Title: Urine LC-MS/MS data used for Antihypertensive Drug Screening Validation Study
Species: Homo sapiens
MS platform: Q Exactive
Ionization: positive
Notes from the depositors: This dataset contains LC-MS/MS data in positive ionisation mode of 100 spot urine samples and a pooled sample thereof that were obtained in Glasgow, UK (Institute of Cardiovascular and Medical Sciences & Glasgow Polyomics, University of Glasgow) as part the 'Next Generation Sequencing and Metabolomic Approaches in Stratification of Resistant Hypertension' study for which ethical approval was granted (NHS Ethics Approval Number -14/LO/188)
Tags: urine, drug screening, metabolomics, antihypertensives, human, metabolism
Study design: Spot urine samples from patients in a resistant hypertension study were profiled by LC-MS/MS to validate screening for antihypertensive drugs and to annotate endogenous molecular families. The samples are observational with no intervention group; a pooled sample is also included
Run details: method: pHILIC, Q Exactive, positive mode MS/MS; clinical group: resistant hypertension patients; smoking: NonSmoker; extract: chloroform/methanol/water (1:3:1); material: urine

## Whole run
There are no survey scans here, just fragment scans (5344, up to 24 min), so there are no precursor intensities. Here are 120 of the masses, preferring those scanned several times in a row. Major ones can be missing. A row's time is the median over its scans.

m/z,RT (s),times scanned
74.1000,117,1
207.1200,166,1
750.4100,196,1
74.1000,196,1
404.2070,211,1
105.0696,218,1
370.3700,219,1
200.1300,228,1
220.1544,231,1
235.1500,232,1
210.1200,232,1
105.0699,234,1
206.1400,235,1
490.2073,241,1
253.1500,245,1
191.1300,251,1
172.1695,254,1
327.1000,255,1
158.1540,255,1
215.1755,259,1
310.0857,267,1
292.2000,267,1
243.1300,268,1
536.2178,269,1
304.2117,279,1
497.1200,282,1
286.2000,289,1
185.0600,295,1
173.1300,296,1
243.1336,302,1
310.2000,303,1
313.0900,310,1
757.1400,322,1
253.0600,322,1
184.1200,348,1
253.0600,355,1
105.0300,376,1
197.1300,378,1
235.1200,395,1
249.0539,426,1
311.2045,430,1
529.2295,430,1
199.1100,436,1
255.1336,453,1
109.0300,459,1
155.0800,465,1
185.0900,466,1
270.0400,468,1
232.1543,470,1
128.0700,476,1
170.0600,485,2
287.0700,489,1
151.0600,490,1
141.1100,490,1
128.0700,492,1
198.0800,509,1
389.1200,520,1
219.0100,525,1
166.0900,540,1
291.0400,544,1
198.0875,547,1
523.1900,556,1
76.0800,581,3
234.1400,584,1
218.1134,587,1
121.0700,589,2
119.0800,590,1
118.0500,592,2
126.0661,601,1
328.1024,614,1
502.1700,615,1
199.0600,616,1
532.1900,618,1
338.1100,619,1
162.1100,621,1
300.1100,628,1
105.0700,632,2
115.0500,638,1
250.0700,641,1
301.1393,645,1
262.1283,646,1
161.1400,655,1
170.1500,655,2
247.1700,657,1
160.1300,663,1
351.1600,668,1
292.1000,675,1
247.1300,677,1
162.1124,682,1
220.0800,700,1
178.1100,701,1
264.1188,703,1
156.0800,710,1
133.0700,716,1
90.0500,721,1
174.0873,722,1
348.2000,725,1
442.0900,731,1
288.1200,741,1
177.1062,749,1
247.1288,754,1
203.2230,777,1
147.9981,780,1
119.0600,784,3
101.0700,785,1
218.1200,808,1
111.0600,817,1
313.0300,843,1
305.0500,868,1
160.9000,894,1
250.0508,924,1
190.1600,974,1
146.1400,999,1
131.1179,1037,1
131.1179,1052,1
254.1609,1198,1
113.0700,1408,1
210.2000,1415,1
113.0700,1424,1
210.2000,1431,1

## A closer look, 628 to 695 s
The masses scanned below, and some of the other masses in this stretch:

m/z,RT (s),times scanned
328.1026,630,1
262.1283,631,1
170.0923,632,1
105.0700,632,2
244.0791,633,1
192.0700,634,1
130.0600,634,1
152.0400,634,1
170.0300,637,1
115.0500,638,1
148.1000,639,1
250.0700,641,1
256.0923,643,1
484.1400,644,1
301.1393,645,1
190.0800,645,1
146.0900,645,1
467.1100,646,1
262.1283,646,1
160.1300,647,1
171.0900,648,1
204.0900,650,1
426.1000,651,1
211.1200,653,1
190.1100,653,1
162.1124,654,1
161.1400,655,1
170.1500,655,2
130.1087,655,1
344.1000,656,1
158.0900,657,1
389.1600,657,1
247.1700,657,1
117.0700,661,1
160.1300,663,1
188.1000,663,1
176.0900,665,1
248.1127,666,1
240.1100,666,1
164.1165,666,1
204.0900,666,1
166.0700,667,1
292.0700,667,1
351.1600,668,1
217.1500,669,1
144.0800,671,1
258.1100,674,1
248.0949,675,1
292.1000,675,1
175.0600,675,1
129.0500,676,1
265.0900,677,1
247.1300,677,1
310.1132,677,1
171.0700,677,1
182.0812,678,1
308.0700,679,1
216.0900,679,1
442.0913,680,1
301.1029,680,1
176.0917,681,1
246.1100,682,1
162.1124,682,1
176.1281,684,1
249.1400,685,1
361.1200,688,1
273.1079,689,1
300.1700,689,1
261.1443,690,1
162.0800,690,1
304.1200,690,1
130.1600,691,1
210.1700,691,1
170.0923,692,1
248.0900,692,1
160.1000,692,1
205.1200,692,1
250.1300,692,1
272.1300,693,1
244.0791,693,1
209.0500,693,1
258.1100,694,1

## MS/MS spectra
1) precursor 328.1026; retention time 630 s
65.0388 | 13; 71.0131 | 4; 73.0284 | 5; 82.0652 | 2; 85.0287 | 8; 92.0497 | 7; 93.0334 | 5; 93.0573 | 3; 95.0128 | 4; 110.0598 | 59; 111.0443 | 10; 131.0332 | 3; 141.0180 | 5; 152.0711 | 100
Neutral formula C14H17NO8 ([M+H]+); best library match Acetaminophen glucuronide, SMILES CC(=O)Nc1ccc(OC2OC(C(=O)O)C(O)C(O)C2O)cc1. Stereochemistry is not determined.
Peak formulas, by exact mass: m/z 65.0388 C5H5+; m/z 71.0131 C3H3O2+; m/z 73.0284 C3H5O2+; m/z 85.0287 C4H5O2+; m/z 92.0497 C6H6N+; m/z 93.0334 C6H5O+; m/z 95.0128 C5H3O2+; m/z 110.0598 C6H8NO+; m/z 141.0180 C6H5O4+; m/z 152.0711 C8H10NO2+

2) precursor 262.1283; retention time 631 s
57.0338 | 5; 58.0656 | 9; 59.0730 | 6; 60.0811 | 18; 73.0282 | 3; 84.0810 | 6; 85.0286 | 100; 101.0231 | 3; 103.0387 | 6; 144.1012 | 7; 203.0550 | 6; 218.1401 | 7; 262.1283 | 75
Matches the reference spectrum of CAR 4:1;O2: C11H19NO6, ion [M+H]+.
Peak formulas, by exact mass: m/z 57.0338 C3H5O+; m/z 60.0811 C3H10N+; m/z 73.0282 C3H5O2+; m/z 85.0286 C4H5O2+; m/z 101.0231 C4H5O3+; m/z 103.0387 C4H7O3+; m/z 144.1012 C7H14NO2+; m/z 203.0550 C8H11O6+ (loss of C3H9N); m/z 262.1283 precursor

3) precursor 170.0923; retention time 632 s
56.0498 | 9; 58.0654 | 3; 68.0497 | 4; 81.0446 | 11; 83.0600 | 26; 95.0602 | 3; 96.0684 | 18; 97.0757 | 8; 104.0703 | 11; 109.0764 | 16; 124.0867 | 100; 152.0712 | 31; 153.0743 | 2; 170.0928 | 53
[M+H]+ of 3-methylhistidine (C7H11N3O2); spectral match. O=C(O)C(N)Cc1cncn1C The isomer alpha-Methylhistidine (CC(N)(Cc1c[nH]cn1)C(=O)O) fits about as well.
Peak formulas, by exact mass: m/z 56.0498 C3H6N+; m/z 68.0497 C4H6N+; m/z 81.0446 C4H5N2+ (loss of C3H7NO2); m/z 83.0600 C4H7N2+ (loss of C3H5NO2); m/z 95.0602 C5H7N2+ (loss of C2H5NO2); m/z 97.0757 C5H9N2+ (loss of C2H3NO2); m/z 109.0764 C6H9N2+ (loss of CH3NO2); m/z 124.0867 C6H10N3+ (loss of CH2O2); m/z 170.0928 precursor

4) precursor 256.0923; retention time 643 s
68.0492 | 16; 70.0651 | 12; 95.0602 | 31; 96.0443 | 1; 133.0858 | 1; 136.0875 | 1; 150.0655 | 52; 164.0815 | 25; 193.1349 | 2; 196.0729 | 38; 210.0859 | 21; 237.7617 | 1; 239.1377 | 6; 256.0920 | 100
Fragments with one fitting formula: 164.0815 C8H10N3O+, 95.0602 C5H7N2+, 70.0651 C4H8N+, 68.0492 C4H6N+. Possible markers: 70.0651 (proline immonium).

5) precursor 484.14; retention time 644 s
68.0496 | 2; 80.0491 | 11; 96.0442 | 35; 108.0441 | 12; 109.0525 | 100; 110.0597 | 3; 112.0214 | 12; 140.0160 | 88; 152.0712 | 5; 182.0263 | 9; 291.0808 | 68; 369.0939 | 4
Fragments with one fitting formula: 108.0441 C6H6NO+, 96.0442 C5H6NO+, 80.0491 C5H6N+.

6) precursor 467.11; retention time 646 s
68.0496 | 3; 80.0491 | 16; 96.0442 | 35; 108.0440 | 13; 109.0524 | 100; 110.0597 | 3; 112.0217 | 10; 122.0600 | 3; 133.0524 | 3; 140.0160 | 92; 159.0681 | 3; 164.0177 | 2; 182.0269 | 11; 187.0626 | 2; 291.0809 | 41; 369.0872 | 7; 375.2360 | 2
Fragments with one fitting formula: 108.0440 C6H6NO+, 96.0442 C5H6NO+, 80.0491 C5H6N+.

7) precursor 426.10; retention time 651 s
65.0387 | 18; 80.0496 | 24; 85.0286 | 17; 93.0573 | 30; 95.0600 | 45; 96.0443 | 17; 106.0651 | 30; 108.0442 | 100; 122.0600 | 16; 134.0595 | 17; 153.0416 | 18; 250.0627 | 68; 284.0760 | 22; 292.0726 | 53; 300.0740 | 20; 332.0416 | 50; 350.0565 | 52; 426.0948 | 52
Fragments with one fitting formula: 122.0600 C7H8NO+, 108.0442 C6H6NO+, 106.0651 C7H8N+, 96.0443 C5H6NO+, 95.0600 C5H7N2+, 85.0286 C4H5O2+, 80.0496 C5H6N+, 65.0387 C5H5+.

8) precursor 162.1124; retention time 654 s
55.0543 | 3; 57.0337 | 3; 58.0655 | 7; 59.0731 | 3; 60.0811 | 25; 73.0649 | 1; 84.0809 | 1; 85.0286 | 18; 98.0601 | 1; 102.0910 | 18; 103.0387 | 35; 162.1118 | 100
Putatively Carnitine (C7H15NO3, [M+H]+): C[N+](C)(C)CC(O)CC(=O)[O-].
Peak formulas, by exact mass: m/z 57.0337 C3H5O+; m/z 58.0655 C3H8N+ dimethyliminium; m/z 60.0811 C3H10N+ protonated trimethylamine; m/z 85.0286 C4H5O2+ acylcarnitine marker; m/z 102.0910 C5H12NO+ (loss of C2H4O2); m/z 103.0387 C4H7O3+ (loss of C3H9N); m/z 162.1118 precursor

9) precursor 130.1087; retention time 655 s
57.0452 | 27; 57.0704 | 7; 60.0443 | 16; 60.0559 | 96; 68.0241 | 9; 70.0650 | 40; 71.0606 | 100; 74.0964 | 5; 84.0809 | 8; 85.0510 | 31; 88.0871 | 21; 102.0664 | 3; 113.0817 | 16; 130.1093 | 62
Level 4: C4H11N5 | [M+H]+.
Peak formulas, by exact mass: m/z 57.0452 C2H5N2+ (loss of C2H7N3); m/z 71.0606 C3H7N2+ (loss of CH5N3); m/z 88.0871 C3H10N3+ (loss of CH2N2); m/z 113.0817 C4H9N4+ (loss of NH3); m/z 130.1093 precursor

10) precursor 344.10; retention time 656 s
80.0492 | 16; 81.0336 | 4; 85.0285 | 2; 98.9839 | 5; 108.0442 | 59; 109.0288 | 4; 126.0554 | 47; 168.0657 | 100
Fragments with one fitting formula: 168.0657 C8H10NO3+, 126.0554 C6H8NO2+, 108.0442 C6H6NO+, 80.0492 C5H6N+.

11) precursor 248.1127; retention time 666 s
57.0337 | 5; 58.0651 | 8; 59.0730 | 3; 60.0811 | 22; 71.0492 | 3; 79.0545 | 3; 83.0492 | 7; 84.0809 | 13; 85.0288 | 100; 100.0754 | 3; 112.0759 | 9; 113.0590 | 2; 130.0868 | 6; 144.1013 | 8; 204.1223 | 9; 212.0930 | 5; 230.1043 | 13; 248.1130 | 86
Lipid: CAR 3:1;O2 (C10H17NO6, [M+H]+). The places of the oxygens and of any double bond are not determined.
Peak formulas, by exact mass: m/z 57.0337 C3H5O+; m/z 58.0651 C3H8N+; m/z 60.0811 C3H10N+; m/z 83.0492 C5H7O+; m/z 84.0809 C5H10N+; m/z 85.0288 C4H5O2+; m/z 112.0759 C6H10NO+; m/z 130.0868 C6H12NO2+; m/z 144.1013 C7H14NO2+; m/z 204.1223 C9H18NO4+ (loss of CO2); m/z 248.1130 precursor

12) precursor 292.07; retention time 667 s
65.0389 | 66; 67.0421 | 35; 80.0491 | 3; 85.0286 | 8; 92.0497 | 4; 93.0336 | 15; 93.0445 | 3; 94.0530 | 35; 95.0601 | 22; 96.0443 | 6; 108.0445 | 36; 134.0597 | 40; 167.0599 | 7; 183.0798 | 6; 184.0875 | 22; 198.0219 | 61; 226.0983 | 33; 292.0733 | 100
Fragments with one fitting formula: 134.0597 C8H8NO+, 108.0445 C6H6NO+, 96.0443 C5H6NO+, 95.0601 C5H7N2+, 93.0336 C6H5O+, 92.0497 C6H6N+, 85.0286 C4H5O2+, 65.0389 C5H5+.

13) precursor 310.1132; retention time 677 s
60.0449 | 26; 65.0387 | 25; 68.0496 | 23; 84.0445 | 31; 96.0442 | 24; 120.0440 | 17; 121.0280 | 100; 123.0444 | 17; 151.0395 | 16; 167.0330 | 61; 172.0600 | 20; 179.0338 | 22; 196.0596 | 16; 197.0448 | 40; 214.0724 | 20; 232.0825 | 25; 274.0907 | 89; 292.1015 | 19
[M+H]+, C11H19NO9, CC(=O)NC1C(O)CC(O)(C(=O)O)OC1C(O)C(O)CO, N-acetylneuraminate [level 2] Could also be Aceneuramic acid (CC(=O)NC(C(O)CC(=O)C(=O)O)C(O)C(O)C(O)CO). Compound class: Organic oxygen compounds > Organooxygen compounds.
Peak formulas, by exact mass: m/z 60.0449 C2H6NO+; m/z 65.0387 C5H5+; m/z 68.0496 C4H6N+; m/z 84.0445 C4H6NO+; m/z 96.0442 C5H6NO+; m/z 120.0440 C7H6NO+; m/z 121.0280 C7H5O2+; m/z 123.0444 C7H7O2+; m/z 151.0395 C8H7O3+; m/z 167.0330 C8H7O4+; m/z 172.0600 C7H10NO4+; m/z 179.0338 C9H7O4+; m/z 196.0596 C9H10NO4+; m/z 197.0448 C9H9O5+; m/z 232.0825 C9H14NO6+ (loss of C2H6O3)

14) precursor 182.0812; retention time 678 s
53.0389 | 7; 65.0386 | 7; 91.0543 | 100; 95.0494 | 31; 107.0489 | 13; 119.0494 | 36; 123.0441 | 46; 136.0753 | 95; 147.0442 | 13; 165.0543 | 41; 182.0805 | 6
Level 2: Tyrosine | C9H11NO3 | [M+H]+ | NC(Cc1ccc(O)cc1)C(=O)O.
Peak formulas, by exact mass: m/z 65.0386 C5H5+; m/z 91.0543 C7H7+ (loss of C2H5NO3); m/z 95.0494 C6H7O+ (loss of C3H5NO2); m/z 107.0489 C7H7O+ (loss of C2H5NO2); m/z 119.0494 C8H7O+ (loss of CH5NO2); m/z 123.0441 C7H7O2+ (loss of C2H5NO); m/z 136.0753 C8H10NO+ (loss of CH2O2); m/z 147.0442 C9H7O2+ (loss of H2O + NH3); m/z 165.0543 C9H9O3+ (loss of NH3); m/z 182.0805 precursor

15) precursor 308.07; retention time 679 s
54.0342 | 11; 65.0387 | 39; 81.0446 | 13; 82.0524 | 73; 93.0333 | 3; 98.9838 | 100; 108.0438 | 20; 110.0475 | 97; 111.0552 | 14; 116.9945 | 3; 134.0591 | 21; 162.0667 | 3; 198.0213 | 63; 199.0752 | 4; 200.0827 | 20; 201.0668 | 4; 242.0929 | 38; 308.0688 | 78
Fragments with one fitting formula: 111.0552 C5H7N2O+, 81.0446 C4H5N2+, 65.0387 C5H5+, 54.0342 C3H4N+.

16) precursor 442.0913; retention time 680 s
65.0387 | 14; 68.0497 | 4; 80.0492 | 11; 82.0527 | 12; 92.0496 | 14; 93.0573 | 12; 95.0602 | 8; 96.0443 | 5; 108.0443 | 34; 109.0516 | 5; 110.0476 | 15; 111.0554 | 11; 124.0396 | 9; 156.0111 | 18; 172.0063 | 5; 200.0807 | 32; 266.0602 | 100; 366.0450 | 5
Fragments with one fitting formula: 124.0396 C6H6NO2+, 111.0554 C5H7N2O+, 108.0443 C6H6NO+, 96.0443 C5H6NO+, 95.0602 C5H7N2+, 92.0496 C6H6N+, 80.0492 C5H6N+, 65.0387 C5H5+.

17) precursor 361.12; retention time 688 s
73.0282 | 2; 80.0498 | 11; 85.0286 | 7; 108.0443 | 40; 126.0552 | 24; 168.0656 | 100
Fragments with one fitting formula: 168.0656 C8H10NO3+, 126.0552 C6H8NO2+, 108.0443 C6H6NO+, 85.0286 C4H5O2+, 80.0498 C5H6N+.

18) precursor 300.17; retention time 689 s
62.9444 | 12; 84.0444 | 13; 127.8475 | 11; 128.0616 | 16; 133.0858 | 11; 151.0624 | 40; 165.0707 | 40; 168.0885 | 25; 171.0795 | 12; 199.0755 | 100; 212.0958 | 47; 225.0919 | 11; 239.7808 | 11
Fragments with one fitting formula: 133.0858 C6H13O3+, 84.0444 C4H6NO+.

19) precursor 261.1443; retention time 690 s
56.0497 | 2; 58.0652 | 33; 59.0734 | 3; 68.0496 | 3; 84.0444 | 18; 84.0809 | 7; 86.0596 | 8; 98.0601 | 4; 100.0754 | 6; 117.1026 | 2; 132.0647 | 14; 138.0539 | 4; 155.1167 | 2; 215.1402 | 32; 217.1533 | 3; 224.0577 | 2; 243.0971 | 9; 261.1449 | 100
Fragments with one fitting formula: 117.1026 C5H13N2O+, 100.0754 C5H10NO+, 98.0601 C5H8NO+, 86.0596 C4H8NO+, 84.0809 C5H10N+, 84.0444 C4H6NO+, 68.0496 C4H6N+, 58.0652 C3H8N+, 56.0497 C3H6N+. Possible markers: 84.0809 (lysine or pipecolate immonium), 84.0444 (glutamate or glutamine fragment).

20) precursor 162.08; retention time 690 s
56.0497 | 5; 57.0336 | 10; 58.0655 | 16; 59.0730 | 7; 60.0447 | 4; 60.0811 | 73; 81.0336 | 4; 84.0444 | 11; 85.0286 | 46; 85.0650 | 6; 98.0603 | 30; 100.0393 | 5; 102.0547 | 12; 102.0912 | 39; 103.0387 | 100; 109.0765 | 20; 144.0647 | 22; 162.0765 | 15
Fragments with one fitting formula: 109.0765 C6H9N2+, 102.0912 C5H12NO+, 85.0650 C5H9O+, 60.0811 C3H10N+, 58.0655 C3H8N+, 56.0497 C3H6N+.

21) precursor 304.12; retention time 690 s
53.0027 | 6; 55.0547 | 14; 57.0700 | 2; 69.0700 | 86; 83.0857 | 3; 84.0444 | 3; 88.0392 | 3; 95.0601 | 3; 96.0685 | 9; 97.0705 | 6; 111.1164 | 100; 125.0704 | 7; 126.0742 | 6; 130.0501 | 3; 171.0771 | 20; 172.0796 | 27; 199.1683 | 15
Fragments with one fitting formula: 111.1164 C8H15+, 69.0700 C5H9+, 55.0547 C4H7+.

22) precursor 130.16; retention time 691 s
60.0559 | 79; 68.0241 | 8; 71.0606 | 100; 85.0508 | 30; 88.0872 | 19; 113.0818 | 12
No annotation.

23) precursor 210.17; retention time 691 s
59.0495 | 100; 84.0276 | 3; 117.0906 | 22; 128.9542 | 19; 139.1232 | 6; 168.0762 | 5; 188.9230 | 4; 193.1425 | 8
Fragments with one fitting formula: 139.1232 C8H15N2+.

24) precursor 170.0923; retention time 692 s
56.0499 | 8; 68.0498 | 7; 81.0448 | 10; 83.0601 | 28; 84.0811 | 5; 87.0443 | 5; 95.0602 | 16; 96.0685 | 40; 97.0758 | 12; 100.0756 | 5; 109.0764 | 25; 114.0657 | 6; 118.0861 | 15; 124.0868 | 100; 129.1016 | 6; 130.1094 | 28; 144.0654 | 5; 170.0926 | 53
Formula C7H11N3O2, ion [M+H]+. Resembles 3-methylhistidine (n1(C)cncc1CC(N)C(=O)O) but not peak for peak; possibly an isomer. The spectrum does not separate it from 1-Methyl-L-histidine (Cn1cnc(CC(N)C(=O)O)c1).
Peak formulas, by exact mass: m/z 56.0499 C3H6N+; m/z 68.0498 C4H6N+; m/z 81.0448 C4H5N2+ (loss of C3H7NO2); m/z 83.0601 C4H7N2+ (loss of C3H5NO2); m/z 95.0602 C5H7N2+ (loss of C2H5NO2); m/z 97.0758 C5H9N2+ (loss of C2H3NO2); m/z 109.0764 C6H9N2+ (loss of CH3NO2); m/z 124.0868 C6H10N3+ (loss of CH2O2); m/z 170.0926 precursor

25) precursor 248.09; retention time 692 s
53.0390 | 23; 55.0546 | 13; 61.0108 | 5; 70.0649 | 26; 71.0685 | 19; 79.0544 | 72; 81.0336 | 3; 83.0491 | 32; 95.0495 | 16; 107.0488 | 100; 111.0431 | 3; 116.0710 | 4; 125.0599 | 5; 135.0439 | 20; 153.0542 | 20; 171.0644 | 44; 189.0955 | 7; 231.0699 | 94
Fragments with one fitting formula: 153.0542 C8H9O3+, 125.0599 C7H9O2+, 107.0488 C7H7O+, 95.0495 C6H7O+, 83.0491 C5H7O+, 79.0544 C6H7+, 70.0649 C4H8N+, 55.0546 C4H7+, 53.0390 C4H5+. Possible markers: 70.0649 (proline immonium).

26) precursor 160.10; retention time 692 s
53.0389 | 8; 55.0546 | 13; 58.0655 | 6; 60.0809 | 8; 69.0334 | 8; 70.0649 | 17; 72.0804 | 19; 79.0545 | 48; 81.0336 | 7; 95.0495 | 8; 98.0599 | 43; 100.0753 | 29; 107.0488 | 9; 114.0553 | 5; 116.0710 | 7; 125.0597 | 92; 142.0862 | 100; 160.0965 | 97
No annotation.

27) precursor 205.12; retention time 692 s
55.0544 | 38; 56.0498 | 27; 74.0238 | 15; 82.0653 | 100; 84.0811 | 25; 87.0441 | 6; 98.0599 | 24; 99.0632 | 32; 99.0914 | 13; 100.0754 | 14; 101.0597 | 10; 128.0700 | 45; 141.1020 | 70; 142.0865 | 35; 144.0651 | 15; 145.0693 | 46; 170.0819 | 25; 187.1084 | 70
Fragments with one fitting formula: 142.0865 C7H12NO2+, 141.1020 C7H13N2O+, 101.0597 C5H9O2+, 99.0914 C5H11N2+, 98.0599 C5H8NO+, 87.0441 C4H7O2+, 84.0811 C5H10N+, 82.0653 C5H8N+, 74.0238 C2H4NO2+, 56.0498 C3H6N+, 55.0544 C4H7+. Possible markers: 84.0811 (lysine or pipecolate immonium).

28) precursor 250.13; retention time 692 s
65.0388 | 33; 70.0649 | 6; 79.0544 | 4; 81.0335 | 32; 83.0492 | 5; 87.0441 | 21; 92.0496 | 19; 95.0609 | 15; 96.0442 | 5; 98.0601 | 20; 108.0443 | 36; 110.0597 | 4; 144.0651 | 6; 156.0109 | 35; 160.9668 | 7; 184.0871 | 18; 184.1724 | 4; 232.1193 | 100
Fragments with one fitting formula: 144.0651 C6H10NO3+, 98.0601 C5H8NO+, 92.0496 C6H6N+, 87.0441 C4H7O2+, 70.0649 C4H8N+, 65.0388 C5H5+.

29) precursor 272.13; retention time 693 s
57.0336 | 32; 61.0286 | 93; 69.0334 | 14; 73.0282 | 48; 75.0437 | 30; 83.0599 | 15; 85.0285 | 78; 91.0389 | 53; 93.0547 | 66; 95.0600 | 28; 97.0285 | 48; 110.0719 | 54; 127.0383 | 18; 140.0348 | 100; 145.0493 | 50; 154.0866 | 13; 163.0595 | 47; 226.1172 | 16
Fragments with one fitting formula: 154.0866 C8H12NO2+, 97.0285 C5H5O2+, 93.0547 C3H9O3+, 91.0389 C3H7O3+, 85.0285 C4H5O2+, 75.0437 C3H7O2+, 73.0282 C3H5O2+, 69.0334 C4H5O+, 61.0286 C2H5O2+, 57.0336 C3H5O+.

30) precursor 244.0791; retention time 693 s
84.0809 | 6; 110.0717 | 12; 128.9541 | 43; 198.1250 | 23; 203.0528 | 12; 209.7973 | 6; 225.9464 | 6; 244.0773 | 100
Fragments with one fitting formula: 110.0717 C5H8N3+, 84.0809 C5H10N+. Possible markers: 110.0717 (histidine immonium).

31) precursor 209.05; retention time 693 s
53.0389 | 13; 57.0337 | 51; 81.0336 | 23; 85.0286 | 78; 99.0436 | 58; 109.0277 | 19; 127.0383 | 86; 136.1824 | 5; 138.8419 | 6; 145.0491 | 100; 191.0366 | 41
Fragments with one fitting formula: 57.0337 C3H5O+, 53.0389 C4H5+.

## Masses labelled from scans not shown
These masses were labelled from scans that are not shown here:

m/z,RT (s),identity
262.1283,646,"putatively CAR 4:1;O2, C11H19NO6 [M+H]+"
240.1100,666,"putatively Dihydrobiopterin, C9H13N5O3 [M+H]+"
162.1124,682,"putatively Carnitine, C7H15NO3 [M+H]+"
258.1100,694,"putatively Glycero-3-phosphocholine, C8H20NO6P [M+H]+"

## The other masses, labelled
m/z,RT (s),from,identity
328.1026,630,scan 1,"putatively Acetaminophen glucuronide or an isomer, C14H17NO8 [M+H]+"
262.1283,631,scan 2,"putatively CAR 4:1;O2, C11H19NO6 [M+H]+"
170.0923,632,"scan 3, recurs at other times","putatively 3-methylhistidine or an isomer, C7H11N3O2 [M+H]+ (perhaps background, or a peak's tail)"
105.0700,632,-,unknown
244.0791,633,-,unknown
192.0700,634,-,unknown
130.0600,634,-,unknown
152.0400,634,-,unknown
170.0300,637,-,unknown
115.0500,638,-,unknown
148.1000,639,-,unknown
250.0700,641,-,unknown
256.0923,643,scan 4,unknown
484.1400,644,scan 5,unknown
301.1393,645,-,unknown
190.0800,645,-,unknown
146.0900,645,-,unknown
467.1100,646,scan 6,unknown
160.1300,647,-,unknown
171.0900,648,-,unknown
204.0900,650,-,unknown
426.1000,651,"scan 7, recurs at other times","unknown (perhaps background, or a peak's tail)"
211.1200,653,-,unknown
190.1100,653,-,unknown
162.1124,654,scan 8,"putatively Carnitine, C7H15NO3 [M+H]+"
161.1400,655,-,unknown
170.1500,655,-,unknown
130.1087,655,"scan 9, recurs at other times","probably C4H11N5 [M+H]+ (perhaps background, or a peak's tail)"
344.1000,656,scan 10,unknown
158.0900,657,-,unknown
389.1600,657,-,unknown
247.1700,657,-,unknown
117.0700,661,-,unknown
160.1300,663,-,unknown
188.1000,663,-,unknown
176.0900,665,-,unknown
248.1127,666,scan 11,"CAR 3:1;O2, C10H17NO6 [M+H]+"
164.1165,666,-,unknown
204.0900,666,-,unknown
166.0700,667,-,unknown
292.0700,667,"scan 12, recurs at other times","unknown (perhaps background, or a peak's tail)"
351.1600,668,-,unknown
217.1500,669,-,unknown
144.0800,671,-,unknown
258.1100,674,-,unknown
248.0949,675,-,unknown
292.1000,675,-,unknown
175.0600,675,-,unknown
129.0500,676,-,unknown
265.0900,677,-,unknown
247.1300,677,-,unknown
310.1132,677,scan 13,"putatively N-acetylneuraminate or an isomer, C11H19NO9 [M+H]+"
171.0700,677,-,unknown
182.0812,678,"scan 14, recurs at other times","putatively Tyrosine, C9H11NO3 [M+H]+ (perhaps background, or a peak's tail)"
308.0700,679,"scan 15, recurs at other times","unknown (perhaps background, or a peak's tail)"
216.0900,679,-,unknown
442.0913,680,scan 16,unknown
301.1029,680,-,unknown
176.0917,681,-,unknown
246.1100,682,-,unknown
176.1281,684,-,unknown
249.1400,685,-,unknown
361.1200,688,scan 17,unknown
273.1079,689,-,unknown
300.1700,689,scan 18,unknown
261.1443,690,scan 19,unknown
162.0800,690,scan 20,unknown
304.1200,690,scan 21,unknown
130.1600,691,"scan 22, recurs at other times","unknown (perhaps background, or a peak's tail)"
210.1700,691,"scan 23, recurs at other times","unknown (perhaps background, or a peak's tail)"
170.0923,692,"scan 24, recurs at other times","tentatively 3-methylhistidine or an isomer, C7H11N3O2 [M+H]+ (perhaps background, or a peak's tail)"
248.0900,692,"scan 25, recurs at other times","unknown (perhaps background, or a peak's tail)"
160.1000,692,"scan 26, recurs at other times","unknown (perhaps background, or a peak's tail)"
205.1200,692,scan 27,unknown
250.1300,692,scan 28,unknown
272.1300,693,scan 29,unknown
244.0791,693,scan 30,unknown
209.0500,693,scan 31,unknown